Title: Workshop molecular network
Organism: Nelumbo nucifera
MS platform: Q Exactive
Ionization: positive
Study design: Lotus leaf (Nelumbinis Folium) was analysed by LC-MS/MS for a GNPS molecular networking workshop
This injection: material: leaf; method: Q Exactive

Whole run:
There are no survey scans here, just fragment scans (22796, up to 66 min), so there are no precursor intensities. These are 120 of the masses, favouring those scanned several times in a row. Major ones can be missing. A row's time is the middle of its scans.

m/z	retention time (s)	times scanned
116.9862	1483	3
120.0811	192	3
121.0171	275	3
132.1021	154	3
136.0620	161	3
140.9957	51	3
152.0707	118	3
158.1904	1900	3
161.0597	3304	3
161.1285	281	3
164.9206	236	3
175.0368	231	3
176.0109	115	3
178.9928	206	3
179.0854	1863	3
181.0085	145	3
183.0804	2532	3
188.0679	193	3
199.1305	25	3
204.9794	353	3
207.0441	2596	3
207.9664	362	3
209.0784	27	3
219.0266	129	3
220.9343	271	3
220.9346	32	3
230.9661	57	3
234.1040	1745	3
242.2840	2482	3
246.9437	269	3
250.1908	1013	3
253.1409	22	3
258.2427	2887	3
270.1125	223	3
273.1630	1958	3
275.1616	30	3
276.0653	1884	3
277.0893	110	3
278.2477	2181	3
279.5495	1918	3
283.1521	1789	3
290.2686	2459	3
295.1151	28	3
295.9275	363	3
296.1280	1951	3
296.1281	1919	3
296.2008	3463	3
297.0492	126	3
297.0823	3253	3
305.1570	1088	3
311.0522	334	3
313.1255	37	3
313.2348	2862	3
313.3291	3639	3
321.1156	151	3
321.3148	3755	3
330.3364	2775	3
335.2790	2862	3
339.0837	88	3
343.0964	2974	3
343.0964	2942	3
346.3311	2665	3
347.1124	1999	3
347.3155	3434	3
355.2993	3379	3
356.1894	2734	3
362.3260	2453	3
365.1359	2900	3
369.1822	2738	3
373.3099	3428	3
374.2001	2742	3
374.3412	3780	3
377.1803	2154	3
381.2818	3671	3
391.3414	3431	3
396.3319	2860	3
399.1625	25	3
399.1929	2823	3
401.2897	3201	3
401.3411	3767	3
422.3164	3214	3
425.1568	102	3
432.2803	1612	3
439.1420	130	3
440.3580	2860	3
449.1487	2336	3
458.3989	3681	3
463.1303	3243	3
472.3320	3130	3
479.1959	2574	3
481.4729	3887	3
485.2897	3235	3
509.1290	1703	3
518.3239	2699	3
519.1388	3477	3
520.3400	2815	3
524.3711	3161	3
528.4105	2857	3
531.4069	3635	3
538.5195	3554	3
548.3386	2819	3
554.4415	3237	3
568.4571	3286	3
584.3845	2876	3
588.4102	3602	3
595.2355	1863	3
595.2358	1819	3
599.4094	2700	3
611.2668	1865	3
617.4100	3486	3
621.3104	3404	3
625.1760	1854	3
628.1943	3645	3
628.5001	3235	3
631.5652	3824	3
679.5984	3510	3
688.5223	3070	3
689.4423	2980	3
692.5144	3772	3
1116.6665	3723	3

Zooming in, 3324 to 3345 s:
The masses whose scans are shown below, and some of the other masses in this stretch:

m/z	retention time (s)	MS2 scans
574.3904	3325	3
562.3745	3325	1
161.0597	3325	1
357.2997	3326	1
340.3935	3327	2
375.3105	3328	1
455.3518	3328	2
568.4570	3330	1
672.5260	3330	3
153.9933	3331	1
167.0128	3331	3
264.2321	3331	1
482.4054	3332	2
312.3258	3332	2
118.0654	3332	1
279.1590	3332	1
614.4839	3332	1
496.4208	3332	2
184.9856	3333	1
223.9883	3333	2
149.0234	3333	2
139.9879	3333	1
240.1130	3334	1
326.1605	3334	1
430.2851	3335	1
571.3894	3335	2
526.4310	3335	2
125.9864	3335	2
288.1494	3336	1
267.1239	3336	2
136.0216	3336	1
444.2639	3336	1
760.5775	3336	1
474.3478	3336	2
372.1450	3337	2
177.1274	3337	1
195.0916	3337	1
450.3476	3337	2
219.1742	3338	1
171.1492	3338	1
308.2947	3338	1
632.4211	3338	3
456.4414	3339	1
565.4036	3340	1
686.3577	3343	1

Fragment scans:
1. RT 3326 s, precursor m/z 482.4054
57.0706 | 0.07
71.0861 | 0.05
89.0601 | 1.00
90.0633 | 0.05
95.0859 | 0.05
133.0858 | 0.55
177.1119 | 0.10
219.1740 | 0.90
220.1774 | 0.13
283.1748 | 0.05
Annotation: C25H56NO7+; most likely C25H52O7 as [M+NH4]+. No structure assigned. This scan alone may not settle the call.
Annotated peaks:
- 283.1748 C12H27O7+
- 219.1740 C15H23O+
- 95.0859 C7H11+
- 71.0861 C5H11+
- 57.0706 C4H9+
Candidates for C25H52O7 [M+NH4]+, with the chance of each:
- CCCCCCCCCCCCCOCCOCCOCCOCCOCCOCCO 17%
- CCCCCCCCCCCC(C)OCCOCCOCCOCCOCCOCCO (in silico) 10%
- CC(C)CCCCCCCCCCOCCOCCOCCOCCOCCOCCO 3%
- none of these 70%

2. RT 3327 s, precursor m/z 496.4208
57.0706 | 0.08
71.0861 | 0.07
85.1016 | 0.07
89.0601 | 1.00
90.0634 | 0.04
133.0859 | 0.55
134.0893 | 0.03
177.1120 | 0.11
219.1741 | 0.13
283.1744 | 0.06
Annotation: C26H58NO7+; most likely C26H54O7 as [M+NH4]+. No structure assigned. Class: Organooxygen compounds. This scan alone may not settle the call.
Annotated peaks:
- 283.1744 C12H27O7+
- 219.1741 C15H23O+
- 85.1016 C6H13+
- 71.0861 C5H11+
- 57.0706 C4H9+
Candidates for C26H54O7 [M+NH4]+, with the chance of each:
- 3,6,9,12,15,18-Hexaoxadotriacontan-1-ol, CCCCCCCCCCCCCCOCCOCCOCCOCCOCCOCCO 46%
- none of these 54%

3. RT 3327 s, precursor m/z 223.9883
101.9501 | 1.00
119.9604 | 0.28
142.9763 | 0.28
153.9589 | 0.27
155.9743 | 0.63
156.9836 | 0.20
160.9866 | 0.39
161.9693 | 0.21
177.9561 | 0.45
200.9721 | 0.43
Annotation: Reads as inorganic or metal-containing ion.

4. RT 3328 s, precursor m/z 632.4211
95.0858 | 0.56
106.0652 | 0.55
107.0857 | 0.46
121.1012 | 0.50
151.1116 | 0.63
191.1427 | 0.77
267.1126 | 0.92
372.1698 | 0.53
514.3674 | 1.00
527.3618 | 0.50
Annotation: By mass alone: 151.1116 C10H15O+, 121.1012 C9H13+, 107.0857 C8H11+, 106.0652 C7H8N+, 95.0858 C7H11+. Formula: undetermined. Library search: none.

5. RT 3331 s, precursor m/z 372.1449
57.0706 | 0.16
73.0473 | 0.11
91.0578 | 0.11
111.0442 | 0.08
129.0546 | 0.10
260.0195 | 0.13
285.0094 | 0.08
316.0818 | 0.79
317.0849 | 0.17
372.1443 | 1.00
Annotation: Precursor loses C4H8 to 316.0818. By mass alone: 129.0546 C6H9O3+, 111.0442 C6H7O2+. Candidate ion formulas, none certain: C20H22NO6+ 0.14. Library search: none.

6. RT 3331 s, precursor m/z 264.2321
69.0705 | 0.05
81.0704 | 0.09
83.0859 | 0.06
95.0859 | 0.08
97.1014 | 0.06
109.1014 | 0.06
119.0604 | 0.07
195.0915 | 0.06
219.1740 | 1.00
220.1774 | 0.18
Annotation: The ion is C17H30NO+.
Annotated peaks:
- 219.1740 C15H23O+
- 109.1014 C8H13+
- 97.1014 C7H13+
- 95.0859 C7H11+
- 83.0859 C6H11+
- 81.0704 C6H9+
- 69.0705 C5H9+

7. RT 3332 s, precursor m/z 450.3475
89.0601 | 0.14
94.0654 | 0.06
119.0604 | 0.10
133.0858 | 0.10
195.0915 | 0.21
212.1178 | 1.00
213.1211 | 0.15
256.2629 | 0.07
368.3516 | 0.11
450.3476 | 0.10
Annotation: C29H44N3O+; most likely C29H43N3O as [M+H]+. No structure assigned.
Annotated peaks:
- 450.3476 precursor
- 256.2629 C16H34NO+
- 212.1178 C13H14N3+
- 195.0915 C13H11N2+
- 119.0604 C7H7N2+
- 94.0654 C6H8N+
Candidates for C29H43N3O [M+H]+, with the chance of each:
- CCCCCCCCCCCCCCCC(=O)NC(=Nc1ccccc1)Nc1ccccc1 (in silico) 22%
- none of these 78%

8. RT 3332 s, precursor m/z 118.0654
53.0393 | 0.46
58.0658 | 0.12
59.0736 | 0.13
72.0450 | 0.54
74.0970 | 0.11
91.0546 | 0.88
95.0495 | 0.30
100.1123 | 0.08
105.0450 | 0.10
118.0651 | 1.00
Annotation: The ion is C8H8N+.
Annotated peaks:
- 118.0651 precursor
- 91.0546 C7H7+
- 53.0393 C4H5+

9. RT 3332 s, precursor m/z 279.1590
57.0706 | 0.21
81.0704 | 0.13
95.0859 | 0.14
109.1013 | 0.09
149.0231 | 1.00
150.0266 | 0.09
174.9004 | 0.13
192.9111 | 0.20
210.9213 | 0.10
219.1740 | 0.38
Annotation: C16H23O4+; most likely C16H22O4 as [M+H]+. No structure assigned.
Annotated peaks:
- 149.0231 C8H5O3+
- 109.1013 C8H13+
- 95.0859 C7H11+
- 81.0704 C6H9+
- 57.0706 C4H9+
Candidates for C16H22O4 [M+H]+, with the chance of each:
- Dibutyl phthalate, CCCCOC(=O)c1ccccc1C(=O)OCCCC 18%
- Diisobutyl phthalate, CC(C)COC(=O)c1ccccc1C(=O)OCC(C)C 6%
- MEHP, CCCCC(CC)COC(=O)c1ccccc1C(=O)O 3%
- none of these 73%

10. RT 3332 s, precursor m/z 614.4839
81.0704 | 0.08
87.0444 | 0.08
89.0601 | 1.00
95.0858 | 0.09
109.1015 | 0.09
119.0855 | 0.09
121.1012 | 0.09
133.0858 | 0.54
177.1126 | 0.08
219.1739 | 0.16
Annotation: C31H68NO10+; most likely C31H64O10 as [M+NH4]+. No structure assigned. Class: Organooxygen compounds.
Annotated peaks:
- 219.1739 C15H23O+
- 177.1126 C8H17O4+
- 133.0858 C6H13O3+
- 121.1012 C9H13+
- 119.0855 C9H11+
- 109.1015 C8H13+
- 95.0858 C7H11+
- 89.0601 C4H9O2+
- 87.0444 C4H7O2+
- 81.0704 C6H9+
Candidates for C31H64O10 [M+NH4]+, with the chance of each:
- CCCCCCCCCCCCCOCCOCCOCCOCCOCCOCCOCCOCCOCCO 34%
- none of these 66%

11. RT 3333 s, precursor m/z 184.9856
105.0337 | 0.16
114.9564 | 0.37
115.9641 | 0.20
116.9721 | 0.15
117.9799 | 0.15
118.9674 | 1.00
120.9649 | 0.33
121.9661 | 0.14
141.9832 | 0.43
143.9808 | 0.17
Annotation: Reads as inorganic or metal-containing ion.

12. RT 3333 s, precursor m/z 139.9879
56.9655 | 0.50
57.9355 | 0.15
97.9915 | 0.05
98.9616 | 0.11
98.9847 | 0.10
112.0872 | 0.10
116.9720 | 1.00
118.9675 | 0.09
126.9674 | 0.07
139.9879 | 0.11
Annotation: Reads as inorganic or metal-containing ion.

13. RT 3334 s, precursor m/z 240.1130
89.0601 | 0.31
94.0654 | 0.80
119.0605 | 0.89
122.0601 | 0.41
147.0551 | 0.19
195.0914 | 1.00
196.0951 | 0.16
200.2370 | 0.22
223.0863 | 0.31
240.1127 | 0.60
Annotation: C14H14N3O+; most likely C14H13N3O as [M+H]+. No structure assigned.
Annotated peaks:
- 240.1127 precursor
- 223.0863 C14H11N2O+
- 195.0914 C13H11N2+
- 147.0551 C8H7N2O+
- 122.0601 C7H8NO+
- 119.0605 C7H7N2+
- 94.0654 C6H8N+

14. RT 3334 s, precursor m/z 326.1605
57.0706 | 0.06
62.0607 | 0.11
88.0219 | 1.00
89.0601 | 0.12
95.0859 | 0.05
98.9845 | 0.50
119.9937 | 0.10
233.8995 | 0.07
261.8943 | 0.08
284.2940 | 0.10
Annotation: [M+H]+ of C17H27NOS2; a weak lead is CN(C)C(=S)Sc1cc(C(C)(C)C)c(O)c(C(C)(C)C)c1 or something close to it.
Annotated peaks:
- 119.9937 C3H6NS2+
- 95.0859 C7H11+
- 88.0219 C3H6NS+
- 62.0607 C2H8NO+
- 57.0706 C4H9+
Candidates for C17H27NOS2 [M+H]+, with the chance of each:
- CN(C)C(=S)Sc1cc(C(C)(C)C)c(O)c(C(C)(C)C)c1 29%
- none of these 71%

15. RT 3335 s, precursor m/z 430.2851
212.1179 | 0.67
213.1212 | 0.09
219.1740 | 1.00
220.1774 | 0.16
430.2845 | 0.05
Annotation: Tentative composition C28H36N3O+.
Annotated peaks:
- 430.2845 precursor
- 219.1740 C15H23O+
- 212.1179 C13H14N3+
Candidates for C28H35N3O [M+H]+, with the chance of each:
- CC(C)(C)c1cc(CNC(=Nc2ccccc2)Nc2ccccc2)cc(C(C)(C)C)c1O (in silico) 13%
- none of these 87%

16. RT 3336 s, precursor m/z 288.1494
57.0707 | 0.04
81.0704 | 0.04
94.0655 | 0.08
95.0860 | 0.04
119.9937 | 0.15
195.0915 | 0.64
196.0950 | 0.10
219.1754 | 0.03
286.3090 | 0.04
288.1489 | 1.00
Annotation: [M+H]+ of C19H17N3; a weak lead is Triphenylguanidine, c1ccc(N=C(Nc2ccccc2)Nc2ccccc2)cc1 or something close to it. Class: Benzene and substituted derivatives.
Annotated peaks:
- 288.1489 precursor
- 195.0915 C13H11N2+
- 95.0860 C7H11+
- 94.0655 C6H8N+
- 81.0704 C6H9+
- 57.0707 C4H9+
Candidates for C19H17N3 [M+H]+, with the chance of each:
- Triphenylguanidine, c1ccc(N=C(Nc2ccccc2)Nc2ccccc2)cc1 45%
- C.I. Basic Red 9, N=C1C=CC(=C(c2ccc(N)cc2)c2ccc(N)cc2)C=C1 3%
- none of these 52%

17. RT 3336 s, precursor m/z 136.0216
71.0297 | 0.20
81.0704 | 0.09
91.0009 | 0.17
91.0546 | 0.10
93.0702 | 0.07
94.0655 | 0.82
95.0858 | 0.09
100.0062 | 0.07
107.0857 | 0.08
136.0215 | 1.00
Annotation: Tentative composition C7H6NS+. The call may need more than this one scan. Much of the strong signal is not assigned to this ion.

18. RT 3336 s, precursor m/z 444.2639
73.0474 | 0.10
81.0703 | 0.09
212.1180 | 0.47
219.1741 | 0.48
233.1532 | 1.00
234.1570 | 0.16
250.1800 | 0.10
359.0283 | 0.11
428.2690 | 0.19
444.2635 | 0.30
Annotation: By mass alone: 81.0703 C6H9+. Candidate ion formulas, none certain: C28H34N3O2+ 0.35. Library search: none.

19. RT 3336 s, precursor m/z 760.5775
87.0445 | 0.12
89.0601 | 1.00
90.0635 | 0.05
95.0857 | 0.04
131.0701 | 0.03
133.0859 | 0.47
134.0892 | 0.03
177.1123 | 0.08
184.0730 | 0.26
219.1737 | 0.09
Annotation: [M+NH4]+ of C38H78O13; a weak lead is CCCCCCCCCCCCCCOCCOCCOCCOCCOCCOCCOCCOCCOCCOCCOCCOCCO or something close to it.
Annotated peaks:
- 219.1737 C15H23O+
- 177.1123 C8H17O4+
- 133.0859 C6H13O3+
- 89.0601 C4H9O2+
- 87.0445 C4H7O2+

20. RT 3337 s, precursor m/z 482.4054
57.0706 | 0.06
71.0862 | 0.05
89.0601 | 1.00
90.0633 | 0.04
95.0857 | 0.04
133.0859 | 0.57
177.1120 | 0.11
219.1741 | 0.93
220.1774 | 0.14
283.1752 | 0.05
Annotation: C25H56NO7+; most likely C25H52O7 as [M+NH4]+. No structure assigned. This scan alone may not settle the call.
Annotated peaks:
- 283.1752 C12H27O7+
- 219.1741 C15H23O+
- 71.0862 C5H11+
- 57.0706 C4H9+
Candidates for C25H52O7 [M+NH4]+, with the chance of each:
- CCCCCCCCCCCCCOCCOCCOCCOCCOCCOCCO 17%
- CCCCCCCCCCCC(C)OCCOCCOCCOCCOCCOCCO (in silico) 10%
- CC(C)CCCCCCCCCCOCCOCCOCCOCCOCCOCCO 3%
- none of these 70%

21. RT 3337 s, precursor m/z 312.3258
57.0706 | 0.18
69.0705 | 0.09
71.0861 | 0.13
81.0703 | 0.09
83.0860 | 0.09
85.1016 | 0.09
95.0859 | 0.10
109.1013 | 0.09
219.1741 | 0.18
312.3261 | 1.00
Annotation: C20H42NO+; most likely C20H41NO as [M+H]+. No structure assigned.
Annotated peaks:
- 312.3261 precursor
- 109.1013 C8H13+
- 95.0859 C7H11+
- 85.1016 C6H13+
- 83.0860 C6H11+
- 81.0703 C6H9+
- 71.0861 C5H11+
- 69.0705 C5H9+
- 57.0706 C4H9+

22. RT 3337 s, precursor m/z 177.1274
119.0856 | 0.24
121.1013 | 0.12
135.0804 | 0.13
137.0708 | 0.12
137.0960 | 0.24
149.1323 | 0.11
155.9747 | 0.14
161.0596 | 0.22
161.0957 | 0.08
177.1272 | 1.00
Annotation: The ion is C12H17O+.
Annotated peaks:
- 177.1272 precursor
- 161.0957 C11H13O+
- 149.1323 C11H17+
- 137.0960 C9H13O+
- 135.0804 C9H11O+
- 121.1013 C9H13+
- 119.0856 C9H11+

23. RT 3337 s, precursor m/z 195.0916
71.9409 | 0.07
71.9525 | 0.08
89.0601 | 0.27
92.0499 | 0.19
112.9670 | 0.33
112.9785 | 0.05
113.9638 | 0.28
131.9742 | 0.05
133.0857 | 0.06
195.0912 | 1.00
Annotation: Tentative composition C13H11N2+. Possibly formed in the source.

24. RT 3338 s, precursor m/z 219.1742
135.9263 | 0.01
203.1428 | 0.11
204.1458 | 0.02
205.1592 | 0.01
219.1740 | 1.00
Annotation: C15H23O+; most likely C15H22O as [M+H]+. No structure assigned.
Annotated peaks:
- 219.1740 precursor
- 205.1592 C14H21O+
- 203.1428 C14H19O+
Candidates for C15H22O [M+H]+, with the chance of each:
- 3,4,4a,8,8-pentamethyl-6,7-dihydro-5H-naphthalen-2-one, CC1=C(C)C2(C)CCCC(C)(C)C2=CC1=O 8%
- 2,2,3,4,5,6,7-heptamethyl-4H-1-benzofuran, CC1=C2OC(C)(C)C(C)=C2C(C)C(C)=C1C 5%
- none of these 87%

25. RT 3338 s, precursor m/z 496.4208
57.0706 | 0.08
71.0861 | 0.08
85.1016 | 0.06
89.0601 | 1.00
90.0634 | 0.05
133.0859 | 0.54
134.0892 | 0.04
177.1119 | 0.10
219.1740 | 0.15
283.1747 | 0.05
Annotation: [M+NH4]+ of C26H54O7; a weak lead is 3,6,9,12,15,18-Hexaoxadotriacontan-1-ol, CCCCCCCCCCCCCCOCCOCCOCCOCCOCCOCCO or something close to it.
Annotated peaks:
- 283.1747 C12H27O7+
- 219.1740 C15H23O+
- 85.1016 C6H13+
- 71.0861 C5H11+
- 57.0706 C4H9+

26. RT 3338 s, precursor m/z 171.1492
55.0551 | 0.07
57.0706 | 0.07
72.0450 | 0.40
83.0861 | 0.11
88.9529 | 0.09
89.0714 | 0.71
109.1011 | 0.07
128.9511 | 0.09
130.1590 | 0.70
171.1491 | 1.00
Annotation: [M+H]+ of C9H18N2O; best candidate, uncertain: 3-Cyclohexyl-1,1-dimethylurea, CN(C)C(=O)NC1CCCCC1.
Annotated peaks:
- 171.1491 precursor
- 109.1011 C8H13+
- 89.0714 C3H9N2O+
- 83.0861 C6H11+
- 72.0450 C3H6NO+
- 57.0706 C4H9+
- 55.0551 C4H7+
Candidates for C9H18N2O [M+H]+, with the chance of each:
- 3-Cyclohexyl-1,1-dimethylurea, CN(C)C(=O)NC1CCCCC1 51%
- none of these 49%

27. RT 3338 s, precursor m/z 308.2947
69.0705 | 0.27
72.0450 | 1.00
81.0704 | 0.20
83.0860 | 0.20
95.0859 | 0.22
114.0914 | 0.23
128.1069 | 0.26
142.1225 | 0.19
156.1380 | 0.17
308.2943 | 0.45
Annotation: A weak lead: FA 18:2 amide of dimethylamine, C20H37NO, [M+H]+.
Annotated peaks:
- 308.2943 precursor
- 156.1380 C9H18NO+
- 142.1225 C8H16NO+
- 128.1069 C7H14NO+
- 114.0914 C6H12NO+
- 95.0859 C7H11+
- 83.0860 C6H11+
- 81.0704 C6H9+
- 72.0450 C3H6NO+
- 69.0705 C5H9+

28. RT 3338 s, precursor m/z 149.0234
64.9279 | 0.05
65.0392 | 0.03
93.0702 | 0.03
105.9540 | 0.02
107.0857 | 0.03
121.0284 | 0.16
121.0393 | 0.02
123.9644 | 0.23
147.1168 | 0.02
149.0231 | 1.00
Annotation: Tentative composition C8H5O3+.

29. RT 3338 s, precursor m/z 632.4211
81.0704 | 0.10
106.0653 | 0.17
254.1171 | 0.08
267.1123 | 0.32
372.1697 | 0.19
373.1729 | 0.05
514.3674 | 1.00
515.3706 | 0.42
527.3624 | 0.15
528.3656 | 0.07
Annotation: By mass alone: 106.0653 C7H8N+, 81.0704 C6H9+. Formula: undetermined. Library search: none.

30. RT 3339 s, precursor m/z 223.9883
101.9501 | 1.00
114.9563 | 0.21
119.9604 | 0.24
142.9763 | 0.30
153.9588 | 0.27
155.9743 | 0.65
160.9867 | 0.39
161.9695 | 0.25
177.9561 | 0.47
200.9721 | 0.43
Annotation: Reads as inorganic or metal-containing ion.

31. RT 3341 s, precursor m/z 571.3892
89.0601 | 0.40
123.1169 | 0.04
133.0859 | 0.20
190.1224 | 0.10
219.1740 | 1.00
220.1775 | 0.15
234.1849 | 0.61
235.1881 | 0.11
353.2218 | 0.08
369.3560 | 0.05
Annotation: By mass alone: 133.0859 C6H13O3+, 89.0601 C4H9O2+. Often a marker: 133.0859 (polyethylene glycol unit), 89.0601 (polyethylene glycol unit); isomers are possible. Formula: undetermined. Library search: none.

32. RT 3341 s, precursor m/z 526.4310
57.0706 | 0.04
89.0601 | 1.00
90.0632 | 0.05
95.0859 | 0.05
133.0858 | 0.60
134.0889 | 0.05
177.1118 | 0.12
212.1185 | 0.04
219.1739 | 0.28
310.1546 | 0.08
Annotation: Tentative composition C27H60NO8+.
Annotated peaks:
- 219.1739 C15H23O+
- 95.0859 C7H11+
Candidates for C27H56O8 [M+NH4]+, with the chance of each:
- CCCCCCCCCCCCCOCCOCCOCCOCCOCCOCCOCCO 44%
- CC(C)CCCCCCCCCCOCCOCCOCCOCCOCCOCCOCCO 3%
- none of these 53%

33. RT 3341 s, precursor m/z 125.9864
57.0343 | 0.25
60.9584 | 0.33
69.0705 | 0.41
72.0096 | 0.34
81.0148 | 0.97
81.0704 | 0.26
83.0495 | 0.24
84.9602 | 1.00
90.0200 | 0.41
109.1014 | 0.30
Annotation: Formula: undetermined. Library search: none.

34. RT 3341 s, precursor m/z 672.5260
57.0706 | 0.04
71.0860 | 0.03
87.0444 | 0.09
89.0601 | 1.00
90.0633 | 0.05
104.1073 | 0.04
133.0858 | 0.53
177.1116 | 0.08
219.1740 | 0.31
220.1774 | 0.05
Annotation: Tentative composition C34H74NO11+. The call may need more than this one scan.
Annotated peaks:
- 219.1740 C15H23O+
- 177.1116 C8H17O4+
- 133.0858 C6H13O3+
- 89.0601 C4H9O2+
- 87.0444 C4H7O2+
Candidates for C34H70O11 [M+NH4]+, with the chance of each:
- CCCCCCCCCCCCCCOCCOCCOCCOCCOCCOCCOCCOCCOCCOCCO 24%
- none of these 76%

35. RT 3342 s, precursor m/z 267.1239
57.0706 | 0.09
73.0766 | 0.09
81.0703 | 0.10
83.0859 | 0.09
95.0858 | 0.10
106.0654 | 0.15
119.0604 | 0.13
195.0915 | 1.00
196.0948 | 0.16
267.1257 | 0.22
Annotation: Candidate ion formulas, none certain: C15H15N4O+ 0.77. The first would be C15H14N4O as [M+H]+. Under C15H15N4O+: peaks explained: 195.0915 C13H11N2+, 119.0604 C7H7N2+, 106.0654 C7H8N+, 95.0858 C7H11+, 81.0703 C6H9+, 73.0766 C3H9N2+, 57.0706 C4H9+. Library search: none.

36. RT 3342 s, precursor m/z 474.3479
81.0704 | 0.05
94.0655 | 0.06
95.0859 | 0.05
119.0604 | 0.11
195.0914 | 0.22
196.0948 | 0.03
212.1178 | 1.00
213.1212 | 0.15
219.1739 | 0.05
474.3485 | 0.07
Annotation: By mass alone: 119.0604 C7H7N2+, 94.0655 C6H8N+. Candidate ion formulas, none certain: C31H44N3O+ 0.19. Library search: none.

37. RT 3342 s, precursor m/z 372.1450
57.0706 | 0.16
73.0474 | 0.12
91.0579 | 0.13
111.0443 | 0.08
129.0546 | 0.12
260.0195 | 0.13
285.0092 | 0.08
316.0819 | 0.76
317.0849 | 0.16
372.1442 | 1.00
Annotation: Precursor loses C4H8 to 316.0819. By mass alone: 129.0546 C6H9O3+, 111.0443 C6H7O2+. Candidate ion formulas, none certain: C20H22NO6+ 0.09. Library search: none.

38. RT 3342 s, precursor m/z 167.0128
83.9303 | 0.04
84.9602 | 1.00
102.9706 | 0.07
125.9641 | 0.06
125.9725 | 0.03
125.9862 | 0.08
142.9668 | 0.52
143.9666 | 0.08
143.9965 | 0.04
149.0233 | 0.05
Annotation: Reads as inorganic or metal-containing ion.

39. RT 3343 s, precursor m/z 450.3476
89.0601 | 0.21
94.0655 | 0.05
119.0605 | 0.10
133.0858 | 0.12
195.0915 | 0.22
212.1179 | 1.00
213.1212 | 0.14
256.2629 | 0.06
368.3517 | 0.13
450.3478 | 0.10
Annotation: C29H44N3O+; most likely C29H43N3O as [M+H]+. No structure assigned.
Annotated peaks:
- 450.3478 precursor
- 256.2629 C16H34NO+
- 212.1179 C13H14N3+
- 195.0915 C13H11N2+
- 119.0605 C7H7N2+
- 94.0655 C6H8N+
Candidates for C29H43N3O [M+H]+, with the chance of each:
- CCCCCCCCCCCCCCCC(=O)NC(=Nc1ccccc1)Nc1ccccc1 (in silico) 22%
- none of these 78%

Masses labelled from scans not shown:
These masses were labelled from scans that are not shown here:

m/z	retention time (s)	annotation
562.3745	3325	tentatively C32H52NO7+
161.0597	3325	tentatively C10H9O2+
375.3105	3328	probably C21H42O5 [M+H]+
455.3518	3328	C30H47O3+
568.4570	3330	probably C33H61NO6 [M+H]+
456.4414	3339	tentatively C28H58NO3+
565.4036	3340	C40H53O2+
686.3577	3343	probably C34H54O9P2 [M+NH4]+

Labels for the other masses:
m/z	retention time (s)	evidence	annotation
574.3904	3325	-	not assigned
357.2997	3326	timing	probably [M+H-H2O]+ of the molecule that gives 375.3105 (C21H42O5)
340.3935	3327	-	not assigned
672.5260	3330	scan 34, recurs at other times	tentatively C34H74NO11+ (perhaps background, or a peak's tail)
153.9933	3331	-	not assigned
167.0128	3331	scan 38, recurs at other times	probably an inorganic or metal-containing ion (perhaps background, or a peak's tail)
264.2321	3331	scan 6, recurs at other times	C17H30NO+ (perhaps background, or a peak's tail)
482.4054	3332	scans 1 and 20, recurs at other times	probably C25H52O7 [M+NH4]+ (perhaps background, or a peak's tail)
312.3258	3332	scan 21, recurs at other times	probably C20H41NO [M+H]+ (perhaps background, or a peak's tail)
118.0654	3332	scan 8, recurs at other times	C8H8N+ (perhaps background, or a peak's tail)
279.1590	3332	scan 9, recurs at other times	probably C16H22O4 [M+H]+ (perhaps background, or a peak's tail)
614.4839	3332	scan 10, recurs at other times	probably C31H64O10 [M+NH4]+ (perhaps background, or a peak's tail)
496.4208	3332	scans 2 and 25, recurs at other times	tentatively 3,6,9,12,15,18-Hexaoxadotriacontan-1-ol or an isomer, C26H54O7 [M+NH4]+, usually a lab contaminant (perhaps background, or a peak's tail)
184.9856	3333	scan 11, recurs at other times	probably an inorganic or metal-containing ion (perhaps background, or a peak's tail)
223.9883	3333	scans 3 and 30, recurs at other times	probably an inorganic or metal-containing ion (perhaps background, or a peak's tail)
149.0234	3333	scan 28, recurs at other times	tentatively C8H5O3+ (perhaps background, or a peak's tail)
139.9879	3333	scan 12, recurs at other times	probably an inorganic or metal-containing ion (perhaps background, or a peak's tail)
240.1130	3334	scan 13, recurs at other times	probably C14H13N3O [M+H]+ (perhaps background, or a peak's tail)
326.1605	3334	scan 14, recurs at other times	tentatively CN(C)C(=S)Sc1cc(C(C)(C)C)c(O)c(C(C)(C)C)c1 or an isomer, C17H27NOS2 [M+H]+ (perhaps background, or a peak's tail)
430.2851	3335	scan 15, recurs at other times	tentatively C28H36N3O+ (perhaps background, or a peak's tail)
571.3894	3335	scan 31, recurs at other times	not assigned (perhaps background, or a peak's tail)
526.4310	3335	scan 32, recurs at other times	tentatively C27H60NO8+ (perhaps background, or a peak's tail)
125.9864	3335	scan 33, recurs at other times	not assigned (perhaps background, or a peak's tail)
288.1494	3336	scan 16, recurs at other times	tentatively Triphenylguanidine or an isomer, C19H17N3 [M+H]+, usually a lab contaminant (perhaps background, or a peak's tail)
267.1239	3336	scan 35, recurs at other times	not assigned (perhaps background, or a peak's tail)
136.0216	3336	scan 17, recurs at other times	tentatively C7H6NS+ (the spectrum may be mixed) (perhaps background, or a peak's tail)
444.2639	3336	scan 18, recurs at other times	not assigned (perhaps background, or a peak's tail)
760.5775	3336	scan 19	tentatively CCCCCCCCCCCCCCOCCOCCOCCOCCOCCOCCOCCOCCOCCOCCOCCOCCO or an isomer, C38H78O13 [M+NH4]+, usually a lab contaminant
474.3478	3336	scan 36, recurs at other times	not assigned (perhaps background, or a peak's tail)
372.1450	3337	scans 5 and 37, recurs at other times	not assigned (perhaps background, or a peak's tail)
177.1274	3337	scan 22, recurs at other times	C12H17O+ (perhaps background, or a peak's tail)
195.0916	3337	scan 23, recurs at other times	tentatively C13H11N2+ (perhaps background, or a peak's tail)
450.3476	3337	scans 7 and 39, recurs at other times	probably C29H43N3O [M+H]+ (perhaps background, or a peak's tail)
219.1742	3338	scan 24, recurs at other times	probably C15H22O [M+H]+ (perhaps background, or a peak's tail)
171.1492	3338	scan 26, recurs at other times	tentatively 3-Cyclohexyl-1,1-dimethylurea, C9H18N2O [M+H]+ (perhaps background, or a peak's tail)
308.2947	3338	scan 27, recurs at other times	tentatively FA 18:2 amide of dimethylamine, C20H37NO [M+H]+ (perhaps background, or a peak's tail)
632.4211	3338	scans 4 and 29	not assigned

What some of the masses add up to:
- At 3328 s, 2 masses probably come from one molecule, C21H42O5: 375.3105 [M+H]+ and 357.2997 [M+H-H2O]+.